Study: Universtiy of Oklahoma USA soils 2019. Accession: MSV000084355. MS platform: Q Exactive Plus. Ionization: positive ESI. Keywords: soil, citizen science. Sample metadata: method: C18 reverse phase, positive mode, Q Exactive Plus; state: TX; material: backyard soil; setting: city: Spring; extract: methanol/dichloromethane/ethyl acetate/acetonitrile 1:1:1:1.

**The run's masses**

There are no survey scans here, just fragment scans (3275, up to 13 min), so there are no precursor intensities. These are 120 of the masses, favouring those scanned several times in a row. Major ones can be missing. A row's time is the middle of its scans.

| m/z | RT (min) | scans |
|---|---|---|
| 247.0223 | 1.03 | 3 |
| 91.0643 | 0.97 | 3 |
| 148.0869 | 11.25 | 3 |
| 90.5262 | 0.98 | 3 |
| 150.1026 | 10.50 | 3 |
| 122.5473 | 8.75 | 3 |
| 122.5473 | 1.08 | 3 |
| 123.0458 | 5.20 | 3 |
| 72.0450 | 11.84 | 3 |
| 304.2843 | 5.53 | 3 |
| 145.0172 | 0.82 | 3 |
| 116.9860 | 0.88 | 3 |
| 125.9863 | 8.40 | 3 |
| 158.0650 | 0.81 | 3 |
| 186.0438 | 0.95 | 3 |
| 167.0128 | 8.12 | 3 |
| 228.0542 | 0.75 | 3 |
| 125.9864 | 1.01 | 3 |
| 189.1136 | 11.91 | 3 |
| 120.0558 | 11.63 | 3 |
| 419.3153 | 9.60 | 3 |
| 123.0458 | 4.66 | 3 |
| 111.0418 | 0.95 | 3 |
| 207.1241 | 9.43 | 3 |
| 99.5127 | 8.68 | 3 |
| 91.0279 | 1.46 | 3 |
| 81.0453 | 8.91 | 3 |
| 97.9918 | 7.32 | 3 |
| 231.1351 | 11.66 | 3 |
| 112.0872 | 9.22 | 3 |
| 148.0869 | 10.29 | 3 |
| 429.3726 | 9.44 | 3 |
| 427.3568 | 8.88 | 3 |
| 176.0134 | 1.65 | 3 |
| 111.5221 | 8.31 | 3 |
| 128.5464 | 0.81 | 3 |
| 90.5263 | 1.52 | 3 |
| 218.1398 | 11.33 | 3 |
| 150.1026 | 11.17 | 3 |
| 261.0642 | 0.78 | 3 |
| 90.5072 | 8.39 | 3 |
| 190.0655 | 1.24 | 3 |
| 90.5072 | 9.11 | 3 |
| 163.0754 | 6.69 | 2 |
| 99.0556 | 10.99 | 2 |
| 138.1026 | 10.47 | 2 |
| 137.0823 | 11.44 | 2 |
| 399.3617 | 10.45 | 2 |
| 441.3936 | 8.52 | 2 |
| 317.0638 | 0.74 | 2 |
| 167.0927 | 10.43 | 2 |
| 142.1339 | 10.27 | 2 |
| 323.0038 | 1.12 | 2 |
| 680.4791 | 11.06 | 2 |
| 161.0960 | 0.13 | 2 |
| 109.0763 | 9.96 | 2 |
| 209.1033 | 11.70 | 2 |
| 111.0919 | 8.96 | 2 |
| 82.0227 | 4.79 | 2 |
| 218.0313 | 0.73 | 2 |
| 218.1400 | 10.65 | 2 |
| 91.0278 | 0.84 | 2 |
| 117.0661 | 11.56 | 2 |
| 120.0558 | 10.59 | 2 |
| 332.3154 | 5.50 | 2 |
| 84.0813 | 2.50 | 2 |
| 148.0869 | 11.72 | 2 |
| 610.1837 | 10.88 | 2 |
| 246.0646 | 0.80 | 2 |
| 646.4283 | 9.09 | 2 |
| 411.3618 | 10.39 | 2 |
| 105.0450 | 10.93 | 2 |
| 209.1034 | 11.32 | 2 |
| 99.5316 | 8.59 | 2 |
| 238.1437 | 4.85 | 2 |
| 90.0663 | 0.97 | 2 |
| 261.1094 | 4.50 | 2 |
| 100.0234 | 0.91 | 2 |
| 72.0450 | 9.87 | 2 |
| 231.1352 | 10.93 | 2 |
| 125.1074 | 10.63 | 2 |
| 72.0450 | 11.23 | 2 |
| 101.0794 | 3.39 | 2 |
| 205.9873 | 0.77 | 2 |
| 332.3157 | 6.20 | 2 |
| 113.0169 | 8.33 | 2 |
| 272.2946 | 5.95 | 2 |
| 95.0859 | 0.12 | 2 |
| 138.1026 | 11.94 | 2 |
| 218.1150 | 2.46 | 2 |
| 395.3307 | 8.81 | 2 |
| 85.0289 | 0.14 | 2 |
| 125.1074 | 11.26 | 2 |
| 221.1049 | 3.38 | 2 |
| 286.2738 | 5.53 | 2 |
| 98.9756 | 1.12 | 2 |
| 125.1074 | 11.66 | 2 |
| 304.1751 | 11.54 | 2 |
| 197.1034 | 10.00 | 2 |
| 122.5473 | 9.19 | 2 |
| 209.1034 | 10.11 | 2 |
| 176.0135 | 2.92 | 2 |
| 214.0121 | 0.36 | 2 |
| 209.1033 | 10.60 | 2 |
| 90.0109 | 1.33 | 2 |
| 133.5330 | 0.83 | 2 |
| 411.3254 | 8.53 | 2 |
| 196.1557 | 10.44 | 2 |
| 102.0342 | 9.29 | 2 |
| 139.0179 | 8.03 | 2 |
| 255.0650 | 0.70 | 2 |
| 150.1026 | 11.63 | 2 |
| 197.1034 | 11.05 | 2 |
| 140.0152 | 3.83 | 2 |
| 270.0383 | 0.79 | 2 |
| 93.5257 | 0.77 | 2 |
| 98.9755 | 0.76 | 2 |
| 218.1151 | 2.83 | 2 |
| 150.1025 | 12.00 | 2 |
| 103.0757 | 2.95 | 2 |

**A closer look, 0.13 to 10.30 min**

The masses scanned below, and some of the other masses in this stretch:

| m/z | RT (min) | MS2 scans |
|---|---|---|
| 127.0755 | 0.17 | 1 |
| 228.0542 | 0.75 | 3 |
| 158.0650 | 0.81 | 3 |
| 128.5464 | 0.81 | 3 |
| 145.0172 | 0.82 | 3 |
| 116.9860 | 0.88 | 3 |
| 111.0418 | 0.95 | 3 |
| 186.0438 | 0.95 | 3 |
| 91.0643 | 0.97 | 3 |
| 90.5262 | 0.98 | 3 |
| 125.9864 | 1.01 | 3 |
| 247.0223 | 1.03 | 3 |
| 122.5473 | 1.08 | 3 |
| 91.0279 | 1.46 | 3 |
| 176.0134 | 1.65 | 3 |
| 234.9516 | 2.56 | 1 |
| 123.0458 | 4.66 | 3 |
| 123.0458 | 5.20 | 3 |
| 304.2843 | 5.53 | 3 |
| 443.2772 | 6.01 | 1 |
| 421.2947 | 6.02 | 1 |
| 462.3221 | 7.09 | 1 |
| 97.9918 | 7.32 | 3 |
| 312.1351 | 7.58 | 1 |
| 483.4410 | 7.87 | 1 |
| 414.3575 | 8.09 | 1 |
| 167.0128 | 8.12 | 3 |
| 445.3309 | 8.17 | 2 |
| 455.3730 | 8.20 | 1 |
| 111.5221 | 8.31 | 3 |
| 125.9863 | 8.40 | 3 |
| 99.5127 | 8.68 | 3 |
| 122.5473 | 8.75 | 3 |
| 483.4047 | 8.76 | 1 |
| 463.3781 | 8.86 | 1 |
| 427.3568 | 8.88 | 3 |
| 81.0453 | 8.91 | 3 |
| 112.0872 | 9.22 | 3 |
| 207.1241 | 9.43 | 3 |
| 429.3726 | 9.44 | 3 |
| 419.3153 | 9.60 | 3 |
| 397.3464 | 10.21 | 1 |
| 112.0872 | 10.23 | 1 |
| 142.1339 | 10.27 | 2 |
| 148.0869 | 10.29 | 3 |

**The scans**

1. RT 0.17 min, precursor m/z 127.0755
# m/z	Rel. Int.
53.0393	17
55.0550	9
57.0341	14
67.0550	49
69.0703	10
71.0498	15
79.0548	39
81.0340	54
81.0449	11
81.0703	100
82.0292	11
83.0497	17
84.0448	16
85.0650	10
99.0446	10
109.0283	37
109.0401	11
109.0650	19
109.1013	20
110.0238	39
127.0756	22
The ion is C7H11O2+.
Peak assignments:
127.0756 precursor
109.0650 C7H9O+ (loss of H2O)
99.0446 C5H7O2+ (loss of C2H4)
85.0650 C5H9O+ (loss of C2H2O)
83.0497 C5H7O+ (loss of C2H4O)
81.0703 C6H9+ (loss of CH2O2)
81.0340 C5H5O+ (loss of C2H6O)
79.0548 C6H7+ (loss of CH4O2)
71.0498 C4H7O+ (loss of C3H4O)
69.0703 C5H9+ (loss of C2H2O2)
67.0550 C5H7+ (loss of C2H4O2)
57.0341 C3H5O+ (loss of C4H6O)
55.0550 C4H7+ (loss of C3H4O2)
53.0393 C4H5+ (loss of C3H6O2)

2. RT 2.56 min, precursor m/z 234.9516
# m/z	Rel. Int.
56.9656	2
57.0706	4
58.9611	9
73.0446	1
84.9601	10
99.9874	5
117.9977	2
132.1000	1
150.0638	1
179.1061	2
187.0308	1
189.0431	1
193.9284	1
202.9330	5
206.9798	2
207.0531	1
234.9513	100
Likely inorganic or metal-containing ion.

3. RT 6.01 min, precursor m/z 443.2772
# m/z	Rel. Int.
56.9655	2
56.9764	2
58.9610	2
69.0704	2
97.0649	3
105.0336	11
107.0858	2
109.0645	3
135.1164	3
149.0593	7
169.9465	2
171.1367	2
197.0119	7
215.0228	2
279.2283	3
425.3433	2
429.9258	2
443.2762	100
C25H40NaO5+; most likely C25H40O5 as [M+Na]+. No structure assigned. Another ion of the same compound would help confirm this.
Peak assignments:
443.2762 precursor
149.0593 C9H9O2+
135.1164 C10H15+
109.0645 C7H9O+
107.0858 C8H11+
105.0336 C7H5O+
97.0649 C6H9O+
69.0704 C5H9+

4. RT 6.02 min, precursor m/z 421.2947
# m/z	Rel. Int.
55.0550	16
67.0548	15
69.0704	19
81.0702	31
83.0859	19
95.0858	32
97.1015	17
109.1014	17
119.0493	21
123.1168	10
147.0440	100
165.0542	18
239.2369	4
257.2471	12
Appears at about the same time as scan 3, and the two masses fit one molecule, C25H40O5, as [M+Na]+ there and [M+H]+ here. So this ion is probably C25H41O5+.
Peak assignments:
257.2471 C16H33O2+ (loss of C9H8O3)
239.2369 C16H31O+ (loss of C9H10O4)
165.0542 C9H9O3+
147.0440 C9H7O2+
123.1168 C9H15+
119.0493 C8H7O+
109.1014 C8H13+
97.1015 C7H13+
95.0858 C7H11+
83.0859 C6H11+
81.0702 C6H9+
69.0704 C5H9+
67.0548 C5H7+
55.0550 C4H7+

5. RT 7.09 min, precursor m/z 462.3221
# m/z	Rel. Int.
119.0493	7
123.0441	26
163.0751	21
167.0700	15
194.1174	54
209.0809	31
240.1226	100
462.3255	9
The ion is C27H44NO5+.
Peak assignments:
462.3255 precursor
240.1226 C12H18NO4+
209.0809 C11H13O4+
194.1174 C11H16NO2+
167.0700 C9H11O3+
163.0751 C10H11O2+
123.0441 C7H7O2+
119.0493 C8H7O+

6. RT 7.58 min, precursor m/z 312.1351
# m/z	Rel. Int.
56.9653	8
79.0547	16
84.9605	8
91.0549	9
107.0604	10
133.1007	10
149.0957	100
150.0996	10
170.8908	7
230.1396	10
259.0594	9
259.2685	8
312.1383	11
Best ion formula, uncertain: C17H18N3O3+.
Peak assignments:
312.1383 precursor
149.0957 C10H13O+ (loss of C7H5N3O2)
133.1007 C10H13+ (loss of C7H5N3O3)
107.0604 C6H7N2+
91.0549 C7H7+
79.0547 C6H7+

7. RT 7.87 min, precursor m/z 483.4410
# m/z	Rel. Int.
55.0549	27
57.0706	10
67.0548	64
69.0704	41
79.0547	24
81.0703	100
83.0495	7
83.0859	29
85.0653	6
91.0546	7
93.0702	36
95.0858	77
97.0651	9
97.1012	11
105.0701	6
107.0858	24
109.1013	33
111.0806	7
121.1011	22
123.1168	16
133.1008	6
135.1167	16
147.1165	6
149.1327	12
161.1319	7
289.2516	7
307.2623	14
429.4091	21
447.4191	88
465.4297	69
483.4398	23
C30H59O4+; most likely C30H58O4 as [M+H]+. No structure assigned. Likely class: Fatty Acyls.
Peak assignments:
483.4398 precursor
465.4297 C30H57O3+ (loss of H2O)
447.4191 C30H55O2+ (loss of 2 H2O)
429.4091 C30H53O+ (loss of 3 H2O)
161.1319 C12H17+
149.1327 C11H17+
147.1165 C11H15+
135.1167 C10H15+
133.1008 C10H13+
123.1168 C9H15+
121.1011 C9H13+
111.0806 C7H11O+
109.1013 C8H13+
107.0858 C8H11+
105.0701 C8H9+
97.1012 C7H13+
97.0651 C6H9O+
95.0858 C7H11+
93.0702 C7H9+
91.0546 C7H7+
85.0653 C5H9O+
83.0859 C6H11+
83.0495 C5H7O+
81.0703 C6H9+
79.0547 C6H7+
69.0704 C5H9+
67.0548 C5H7+
57.0706 C4H9+
55.0549 C4H7+
Possible structures for C30H58O4 [M+H]+ (probability):
CCCCCCCCCCC(O)C1CCC(C2CCC(C(O)CCCCCCCCCC)O2)O1: 0.11
CCCCCCCCCCCCC(O)C1CCC(C2CCC(C(O)CCCCCCCC)O2)O1: 0.06
none of these: 0.83

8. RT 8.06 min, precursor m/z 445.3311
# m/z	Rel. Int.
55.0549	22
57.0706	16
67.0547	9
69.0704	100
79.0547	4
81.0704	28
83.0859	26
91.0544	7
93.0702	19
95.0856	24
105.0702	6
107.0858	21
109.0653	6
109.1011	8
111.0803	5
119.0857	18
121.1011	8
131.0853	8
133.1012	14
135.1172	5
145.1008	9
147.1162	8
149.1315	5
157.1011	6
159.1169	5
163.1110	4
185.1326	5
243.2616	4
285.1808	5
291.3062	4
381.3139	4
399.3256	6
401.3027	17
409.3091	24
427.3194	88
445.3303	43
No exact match. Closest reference: Deoxycholic acid, CC(CCC(=O)O)C1CCC2C3CCC4CC(O)CCC4(C)C3CC(O)C12C ([M+H-H2O]+ 375.2894), shifted by +70.0419 (+C4H6O). Ion formula C28H45O4+. The link is tentative.
Peak assignments:
445.3303 precursor
427.3194 C28H43O3+ (loss of H2O)
409.3091 C28H41O2+ (loss of 2 H2O)
381.3139 C27H41O+ (loss of CH2O2 + H2O)
185.1326 C14H17+
159.1169 C12H15+
157.1011 C12H13+
147.1162 C11H15+
145.1008 C11H13+
135.1172 C10H15+
133.1012 C10H13+
131.0853 C10H11+
121.1011 C9H13+
119.0857 C9H11+
109.1011 C8H13+
107.0858 C8H11+
105.0702 C8H9+
95.0856 C7H11+
93.0702 C7H9+
91.0544 C7H7+
83.0859 C6H11+
81.0704 C6H9+
79.0547 C6H7+
69.0704 C5H9+
67.0547 C5H7+
55.0549 C4H7+

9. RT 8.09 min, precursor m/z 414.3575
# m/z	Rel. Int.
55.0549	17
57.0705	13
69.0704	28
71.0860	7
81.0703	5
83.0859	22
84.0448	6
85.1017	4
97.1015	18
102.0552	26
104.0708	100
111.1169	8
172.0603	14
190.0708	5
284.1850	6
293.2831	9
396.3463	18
The ion is C24H48NO4+. Likely class: Carboxylic acids and derivatives.
Peak assignments:
396.3463 C24H46NO3+ (loss of H2O)
293.2831 C20H37O+ (loss of C4H11NO3)
111.1169 C8H15+
104.0708 C4H10NO2+
102.0552 C4H8NO2+
97.1015 C7H13+
85.1017 C6H13+
84.0448 C4H6NO+
83.0859 C6H11+
81.0703 C6H9+
71.0860 C5H11+
69.0704 C5H9+
57.0705 C4H9+
55.0549 C4H7+

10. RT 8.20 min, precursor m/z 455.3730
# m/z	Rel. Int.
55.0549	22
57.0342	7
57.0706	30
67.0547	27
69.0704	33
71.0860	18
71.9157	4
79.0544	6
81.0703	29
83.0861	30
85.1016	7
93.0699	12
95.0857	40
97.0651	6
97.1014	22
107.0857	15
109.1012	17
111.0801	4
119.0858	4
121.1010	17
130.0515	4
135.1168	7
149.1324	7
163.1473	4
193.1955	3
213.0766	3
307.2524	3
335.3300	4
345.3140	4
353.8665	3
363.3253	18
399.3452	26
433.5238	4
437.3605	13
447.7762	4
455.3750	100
Ion C27H51O5+; neutral C27H50O5, RDBE 3; structure open.
Peak assignments:
455.3750 precursor
363.3253 C24H43O2+ (loss of C3H8O3)
345.3140 C24H41O+
335.3300 C23H43O+ (loss of C4H8O4)
193.1955 C14H25+
149.1324 C11H17+
135.1168 C10H15+
121.1010 C9H13+
119.0858 C9H11+
111.0801 C7H11O+
109.1012 C8H13+
107.0857 C8H11+
97.1014 C7H13+
97.0651 C6H9O+
95.0857 C7H11+
93.0699 C7H9+
85.1016 C6H13+
83.0861 C6H11+
81.0703 C6H9+
79.0544 C6H7+
71.0860 C5H11+
69.0704 C5H9+
67.0547 C5H7+
57.0706 C4H9+
57.0342 C3H5O+
55.0549 C4H7+

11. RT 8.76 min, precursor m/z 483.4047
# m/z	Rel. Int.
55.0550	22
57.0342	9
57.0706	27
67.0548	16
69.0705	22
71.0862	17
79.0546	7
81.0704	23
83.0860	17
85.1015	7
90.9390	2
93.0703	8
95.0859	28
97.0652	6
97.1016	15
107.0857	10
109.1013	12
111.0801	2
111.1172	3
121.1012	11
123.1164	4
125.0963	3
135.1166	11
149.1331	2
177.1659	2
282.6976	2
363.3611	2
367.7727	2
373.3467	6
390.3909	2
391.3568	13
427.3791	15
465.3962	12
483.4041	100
Formula C29H54O5 ([M+H]+), rings plus double bonds: 3. No structure assigned.
Peak assignments:
483.4041 precursor
465.3962 C29H53O4+ (loss of H2O)
427.3791 C26H51O4+ (loss of C3H4O)
391.3568 C26H47O2+ (loss of C3H8O3)
373.3467 C26H45O+
363.3611 C25H47O+ (loss of C4H8O4)
149.1331 C11H17+
135.1166 C10H15+
125.0963 C8H13O+
123.1164 C9H15+
121.1012 C9H13+
111.1172 C8H15+
111.0801 C7H11O+
109.1013 C8H13+
107.0857 C8H11+
97.1016 C7H13+
97.0652 C6H9O+
95.0859 C7H11+
93.0703 C7H9+
85.1015 C6H13+
83.0860 C6H11+
81.0704 C6H9+
79.0546 C6H7+
71.0862 C5H11+
69.0705 C5H9+
67.0548 C5H7+
57.0706 C4H9+
57.0342 C3H5O+
55.0550 C4H7+

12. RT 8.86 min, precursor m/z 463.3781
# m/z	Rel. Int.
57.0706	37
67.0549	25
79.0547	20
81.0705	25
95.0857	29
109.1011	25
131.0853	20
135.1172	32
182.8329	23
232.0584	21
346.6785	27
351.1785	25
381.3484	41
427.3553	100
Best ion formula, uncertain: C29H51O4+. Another ion of the same compound would help confirm this.

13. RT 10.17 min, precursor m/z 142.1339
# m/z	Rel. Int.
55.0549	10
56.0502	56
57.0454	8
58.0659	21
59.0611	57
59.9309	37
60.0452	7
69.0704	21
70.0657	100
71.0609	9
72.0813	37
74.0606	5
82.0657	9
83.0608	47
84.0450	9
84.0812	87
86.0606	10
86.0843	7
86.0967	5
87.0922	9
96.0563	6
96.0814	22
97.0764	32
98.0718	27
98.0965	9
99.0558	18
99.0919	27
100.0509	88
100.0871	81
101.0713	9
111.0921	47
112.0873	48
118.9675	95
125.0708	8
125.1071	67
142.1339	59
The ion is C7H16N3+.
Peak assignments:
142.1339 precursor
125.1071 C7H13N2+ (loss of NH3)
112.0873 C5H10N3+ (loss of C2H6)
111.0921 C6H11N2+ (loss of CH5N)
100.0871 C4H10N3+ (loss of C3H6)
99.0919 C5H11N2+ (loss of C2H5N)
98.0965 C6H12N+ (loss of CH4N2)
98.0718 C4H8N3+ (loss of C3H8)
97.0764 C5H9N2+ (loss of C2H7N)
96.0814 C6H10N+ (loss of CH6N2)
87.0922 C4H11N2+ (loss of C3H5N)
86.0967 C5H12N+ (loss of C2H4N2)
84.0812 C5H10N+ (loss of C2H6N2)
83.0608 C4H7N2+ (loss of C3H9N)
82.0657 C5H8N+ (loss of C2H8N2)
72.0813 C4H10N+ (loss of C3H6N2)
71.0609 C3H7N2+ (loss of C4H9N)
70.0657 C4H8N+ (loss of C3H8N2)
69.0704 C5H9+ (loss of C2H7N3)
59.0611 C2H7N2+ (loss of C5H9N)
58.0659 C3H8N+ (loss of C4H8N2)
57.0454 C2H5N2+ (loss of C5H11N)
56.0502 C3H6N+ (loss of C4H10N2)
55.0549 C4H7+ (loss of C3H9N3)

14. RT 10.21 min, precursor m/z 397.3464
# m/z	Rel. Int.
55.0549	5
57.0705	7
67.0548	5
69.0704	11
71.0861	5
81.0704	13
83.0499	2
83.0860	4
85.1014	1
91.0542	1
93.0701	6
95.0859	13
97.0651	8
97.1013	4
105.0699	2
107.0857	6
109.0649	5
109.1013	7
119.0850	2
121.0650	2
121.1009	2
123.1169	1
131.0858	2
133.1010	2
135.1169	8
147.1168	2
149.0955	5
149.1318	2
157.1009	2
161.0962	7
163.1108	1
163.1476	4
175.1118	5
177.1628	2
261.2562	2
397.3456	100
C28H45O+; most likely C28H44O as [M+H]+. No structure assigned. Likely class: Steroids and steroid derivatives.
Peak assignments:
397.3456 precursor
175.1118 C12H15O+
163.1476 C12H19+
161.0962 C11H13O+
157.1009 C12H13+
149.0955 C10H13O+
147.1168 C11H15+
135.1169 C10H15+
133.1010 C10H13+
131.0858 C10H11+
123.1169 C9H15+
121.1009 C9H13+
121.0650 C8H9O+
119.0850 C9H11+
109.1013 C8H13+
109.0649 C7H9O+
107.0857 C8H11+
105.0699 C8H9+
97.1013 C7H13+
97.0651 C6H9O+
95.0859 C7H11+
93.0701 C7H9+
91.0542 C7H7+
85.1014 C6H13+
83.0860 C6H11+
83.0499 C5H7O+
81.0704 C6H9+
71.0861 C5H11+
69.0704 C5H9+
67.0548 C5H7+
57.0705 C4H9+
55.0549 C4H7+
Possible structures for C28H44O [M+H]+ (probability):
CC(C)C(C)CCC(C)C1CCC2C3C=CC4=CC(=O)CCC4(C)C3CCC12C (in silico): 0.08
CC(C)CCCC(C)C1CCC2C3CCC4=CC(=O)C5CC5C4(C)C3CCC12C: 0.04
none of these: 0.88

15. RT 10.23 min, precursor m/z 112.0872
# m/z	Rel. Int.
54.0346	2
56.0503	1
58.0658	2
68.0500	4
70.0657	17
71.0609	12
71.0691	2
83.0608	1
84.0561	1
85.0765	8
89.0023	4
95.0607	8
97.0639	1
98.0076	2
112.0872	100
The ion is C5H10N3+.
Peak assignments:
112.0872 precursor
95.0607 C5H7N2+ (loss of NH3)
85.0765 C4H9N2+ (loss of HCN)
84.0561 C3H6N3+ (loss of C2H4)
83.0608 C4H7N2+ (loss of CH3N)
71.0609 C3H7N2+ (loss of C2H3N)
70.0657 C4H8N+ (loss of CH2N2)
68.0500 C4H6N+ (loss of CH4N2)
58.0658 C3H8N+ (loss of C2H2N2)
56.0503 C3H6N+ (loss of C2H4N2)
54.0346 C3H4N+ (loss of C2H6N2)

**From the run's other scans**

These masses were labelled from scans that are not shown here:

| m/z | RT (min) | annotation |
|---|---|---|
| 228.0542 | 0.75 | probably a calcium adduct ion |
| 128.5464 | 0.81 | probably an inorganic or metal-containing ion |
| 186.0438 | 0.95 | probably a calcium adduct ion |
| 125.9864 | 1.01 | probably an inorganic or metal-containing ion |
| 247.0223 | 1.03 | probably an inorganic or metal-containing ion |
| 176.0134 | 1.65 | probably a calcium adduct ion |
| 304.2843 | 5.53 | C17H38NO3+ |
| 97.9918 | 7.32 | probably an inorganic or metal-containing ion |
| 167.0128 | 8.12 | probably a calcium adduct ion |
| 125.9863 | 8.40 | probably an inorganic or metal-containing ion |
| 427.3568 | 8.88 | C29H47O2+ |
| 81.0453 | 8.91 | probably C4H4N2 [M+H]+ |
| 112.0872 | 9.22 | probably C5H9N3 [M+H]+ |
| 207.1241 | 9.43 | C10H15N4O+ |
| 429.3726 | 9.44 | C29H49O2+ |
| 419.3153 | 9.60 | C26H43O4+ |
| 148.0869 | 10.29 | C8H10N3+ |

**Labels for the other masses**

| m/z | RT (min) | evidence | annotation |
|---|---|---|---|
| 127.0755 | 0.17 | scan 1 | C7H11O2+ |
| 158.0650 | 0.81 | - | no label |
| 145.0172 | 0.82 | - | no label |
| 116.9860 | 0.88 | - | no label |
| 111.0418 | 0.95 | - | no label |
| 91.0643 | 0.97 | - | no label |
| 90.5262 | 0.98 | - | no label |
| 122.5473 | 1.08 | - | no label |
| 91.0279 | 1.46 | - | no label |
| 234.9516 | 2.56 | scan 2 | probably an inorganic or metal-containing ion |
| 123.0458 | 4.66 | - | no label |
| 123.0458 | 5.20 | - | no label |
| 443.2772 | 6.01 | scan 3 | probably C25H40O5 [M+Na]+ |
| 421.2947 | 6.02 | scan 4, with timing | probably [M+H]+ of the molecule that gives 443.2772 (C25H40O5) |
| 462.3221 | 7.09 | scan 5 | C27H44NO5+ |
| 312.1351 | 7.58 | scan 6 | tentatively C17H18N3O3+ |
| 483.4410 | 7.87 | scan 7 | probably C30H58O4 [M+H]+ |
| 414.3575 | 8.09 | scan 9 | C24H48NO4+ |
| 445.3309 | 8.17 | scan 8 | C28H45O4+ |
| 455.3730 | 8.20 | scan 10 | C27H51O5+ |
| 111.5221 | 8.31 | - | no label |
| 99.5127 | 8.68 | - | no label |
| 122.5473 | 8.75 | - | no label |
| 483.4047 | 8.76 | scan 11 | probably C29H54O5 [M+H]+ |
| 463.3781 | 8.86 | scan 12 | tentatively C29H51O4+ |
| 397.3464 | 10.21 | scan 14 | probably C28H44O [M+H]+ |
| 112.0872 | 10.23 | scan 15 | C5H10N3+ |
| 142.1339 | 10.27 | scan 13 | C7H16N3+ |

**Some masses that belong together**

- At 6.01 min, 2 masses probably come from one molecule, C25H40O5: 443.2772 [M+Na]+ and 421.2947 [M+H]+.